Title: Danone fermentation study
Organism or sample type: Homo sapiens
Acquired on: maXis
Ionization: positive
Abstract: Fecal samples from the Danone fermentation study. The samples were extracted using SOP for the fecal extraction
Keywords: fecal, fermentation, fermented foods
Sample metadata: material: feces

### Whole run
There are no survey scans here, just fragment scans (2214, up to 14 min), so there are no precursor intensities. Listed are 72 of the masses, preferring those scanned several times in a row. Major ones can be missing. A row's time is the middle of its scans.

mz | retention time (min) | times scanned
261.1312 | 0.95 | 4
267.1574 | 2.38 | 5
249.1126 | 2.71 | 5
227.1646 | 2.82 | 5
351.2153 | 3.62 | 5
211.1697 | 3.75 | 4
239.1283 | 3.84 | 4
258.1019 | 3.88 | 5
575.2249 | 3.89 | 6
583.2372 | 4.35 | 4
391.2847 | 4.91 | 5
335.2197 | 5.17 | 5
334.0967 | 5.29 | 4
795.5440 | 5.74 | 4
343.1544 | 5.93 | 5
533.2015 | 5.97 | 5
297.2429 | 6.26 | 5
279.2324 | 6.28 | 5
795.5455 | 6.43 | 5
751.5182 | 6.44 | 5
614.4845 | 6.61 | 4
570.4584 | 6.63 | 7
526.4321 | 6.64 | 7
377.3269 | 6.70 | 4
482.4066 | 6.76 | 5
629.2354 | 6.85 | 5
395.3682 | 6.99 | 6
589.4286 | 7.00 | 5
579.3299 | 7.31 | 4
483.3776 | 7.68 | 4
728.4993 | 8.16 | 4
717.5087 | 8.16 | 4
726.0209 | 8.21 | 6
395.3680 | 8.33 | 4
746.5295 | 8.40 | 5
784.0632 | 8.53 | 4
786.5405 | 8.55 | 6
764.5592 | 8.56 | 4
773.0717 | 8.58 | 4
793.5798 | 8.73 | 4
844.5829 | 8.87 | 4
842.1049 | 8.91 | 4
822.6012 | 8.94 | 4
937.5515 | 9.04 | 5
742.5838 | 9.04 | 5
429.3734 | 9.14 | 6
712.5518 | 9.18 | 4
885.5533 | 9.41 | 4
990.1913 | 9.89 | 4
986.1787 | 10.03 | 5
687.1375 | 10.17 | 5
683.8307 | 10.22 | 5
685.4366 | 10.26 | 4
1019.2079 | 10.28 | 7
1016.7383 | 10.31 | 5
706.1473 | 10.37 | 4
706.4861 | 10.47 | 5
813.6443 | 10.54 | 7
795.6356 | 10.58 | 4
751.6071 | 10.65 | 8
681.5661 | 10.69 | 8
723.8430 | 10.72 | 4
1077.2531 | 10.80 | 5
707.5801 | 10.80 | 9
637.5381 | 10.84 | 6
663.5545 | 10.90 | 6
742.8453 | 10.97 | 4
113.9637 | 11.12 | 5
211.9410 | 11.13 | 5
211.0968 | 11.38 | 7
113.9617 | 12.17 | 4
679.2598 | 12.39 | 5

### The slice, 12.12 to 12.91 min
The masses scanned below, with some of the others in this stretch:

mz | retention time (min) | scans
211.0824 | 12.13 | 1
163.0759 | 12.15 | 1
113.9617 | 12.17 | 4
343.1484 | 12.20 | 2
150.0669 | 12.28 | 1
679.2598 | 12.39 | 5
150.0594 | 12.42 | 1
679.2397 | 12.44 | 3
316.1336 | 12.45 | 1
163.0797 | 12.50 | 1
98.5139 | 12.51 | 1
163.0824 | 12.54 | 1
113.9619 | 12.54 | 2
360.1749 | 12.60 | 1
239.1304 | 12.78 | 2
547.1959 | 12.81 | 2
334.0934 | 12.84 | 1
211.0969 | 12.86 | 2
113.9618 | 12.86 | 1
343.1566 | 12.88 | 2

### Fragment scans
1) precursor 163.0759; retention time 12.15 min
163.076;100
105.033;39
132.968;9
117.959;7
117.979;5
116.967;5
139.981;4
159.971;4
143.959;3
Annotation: Tentative composition C10H11O2+. (p = 0.62).
Annotated peaks:
  163.076: precursor
  105.033: C7H5O+
Chance of each structure for C10H10O2 [M+H]+:
  Allyl benzoate, C=CCOC(=O)c1ccccc1 28%
  something else 72%

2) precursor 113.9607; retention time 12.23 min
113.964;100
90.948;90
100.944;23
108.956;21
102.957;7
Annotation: Likely inorganic or metal-containing ion. A better scan would help confirm this. (p = 0.78)

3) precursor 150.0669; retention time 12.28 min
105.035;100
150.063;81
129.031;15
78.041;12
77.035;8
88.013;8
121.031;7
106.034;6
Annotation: Tentative composition C7H8N3O+. A better scan would help confirm this.

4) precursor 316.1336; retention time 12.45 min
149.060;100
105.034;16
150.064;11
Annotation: Tentative formulas, best first: C21H18NO2+ 0.81. Under C21H18NO2+: assigned product ions: 149.060 C9H9O2+, 105.034 C7H5O+.

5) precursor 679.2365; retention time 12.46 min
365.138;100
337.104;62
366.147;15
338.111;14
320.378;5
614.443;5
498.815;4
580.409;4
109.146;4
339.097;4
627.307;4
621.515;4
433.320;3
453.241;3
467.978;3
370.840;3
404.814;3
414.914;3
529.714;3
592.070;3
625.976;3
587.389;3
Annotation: Tentative formulas, best first: C32H43N2O10S2+ 0.09.

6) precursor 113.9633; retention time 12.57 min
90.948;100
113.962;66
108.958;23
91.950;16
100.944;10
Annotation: Probably not a sample metabolite as such: iron adduct ion, FeC2H4NO+. A better scan would help confirm this. (p = 0.94)

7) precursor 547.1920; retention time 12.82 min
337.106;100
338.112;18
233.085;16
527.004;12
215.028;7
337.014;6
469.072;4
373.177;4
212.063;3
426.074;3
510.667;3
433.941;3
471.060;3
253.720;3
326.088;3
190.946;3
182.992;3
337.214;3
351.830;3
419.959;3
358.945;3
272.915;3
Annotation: Tentative composition C30H31N2O6S+. A better scan would help confirm this. (p = 0.65).
Annotated peaks:
  337.106: C24H17S+
  233.085: C10H17O4S+
  215.028: C11H7N2OS+

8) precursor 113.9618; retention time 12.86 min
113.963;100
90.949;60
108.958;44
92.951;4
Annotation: Likely inorganic or metal-containing ion. (p = 0.80)

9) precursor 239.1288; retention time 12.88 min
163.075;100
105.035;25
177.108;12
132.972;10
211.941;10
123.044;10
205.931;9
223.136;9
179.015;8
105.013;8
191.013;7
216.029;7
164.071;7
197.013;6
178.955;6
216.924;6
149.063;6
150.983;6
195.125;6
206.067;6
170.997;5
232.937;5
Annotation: C13H19O4+; most likely C13H18O4 as [M+H]+. No structure assigned. (p = 0.88). Likely class: Benzene and substituted derivatives. A better scan would help confirm this.
Annotated peaks:
  163.075: C10H11O2+
  123.044: C7H7O2+
Chance of each structure for C13H18O4 [M+H]+:
  1-(2-hydroxypropoxy)propan-2-yl benzoate, CC(O)COCC(C)OC(=O)c1ccccc1 29%
  3-(3-hydroxypropoxy)propyl benzoate, O=C(OCCCOCCCO)c1ccccc1 10%
  2-(2-hydroxypropoxy)propyl benzoate, CC(O)COC(C)COC(=O)c1ccccc1 5%
  1-(1-hydroxypropan-2-yloxy)propan-2-yl benzoate, CC(CO)OCC(C)OC(=O)c1ccccc1 5%
  2-(1-hydroxypropan-2-yloxy)propyl benzoate, CC(CO)OC(C)COC(=O)c1ccccc1 3%
  something else 48%

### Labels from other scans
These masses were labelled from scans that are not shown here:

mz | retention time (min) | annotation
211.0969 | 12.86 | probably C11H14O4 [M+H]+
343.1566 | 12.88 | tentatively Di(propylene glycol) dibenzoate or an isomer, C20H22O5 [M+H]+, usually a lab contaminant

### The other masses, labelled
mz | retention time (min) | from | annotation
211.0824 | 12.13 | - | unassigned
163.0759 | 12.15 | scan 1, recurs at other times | tentatively C10H11O2+ (perhaps background, or a peak's tail)
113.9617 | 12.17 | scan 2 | probably an inorganic or metal-containing ion
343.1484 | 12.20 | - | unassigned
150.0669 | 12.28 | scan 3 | tentatively C7H8N3O+
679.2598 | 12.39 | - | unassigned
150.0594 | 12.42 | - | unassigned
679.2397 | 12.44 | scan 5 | unassigned
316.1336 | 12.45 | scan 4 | unassigned
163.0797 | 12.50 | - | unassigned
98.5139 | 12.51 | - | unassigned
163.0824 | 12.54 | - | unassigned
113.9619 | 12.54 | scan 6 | probably an iron adduct ion
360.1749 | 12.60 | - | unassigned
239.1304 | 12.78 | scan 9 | probably C13H18O4 [M+H]+
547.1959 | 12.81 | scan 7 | tentatively C30H31N2O6S+
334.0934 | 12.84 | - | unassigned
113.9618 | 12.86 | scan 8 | probably an inorganic or metal-containing ion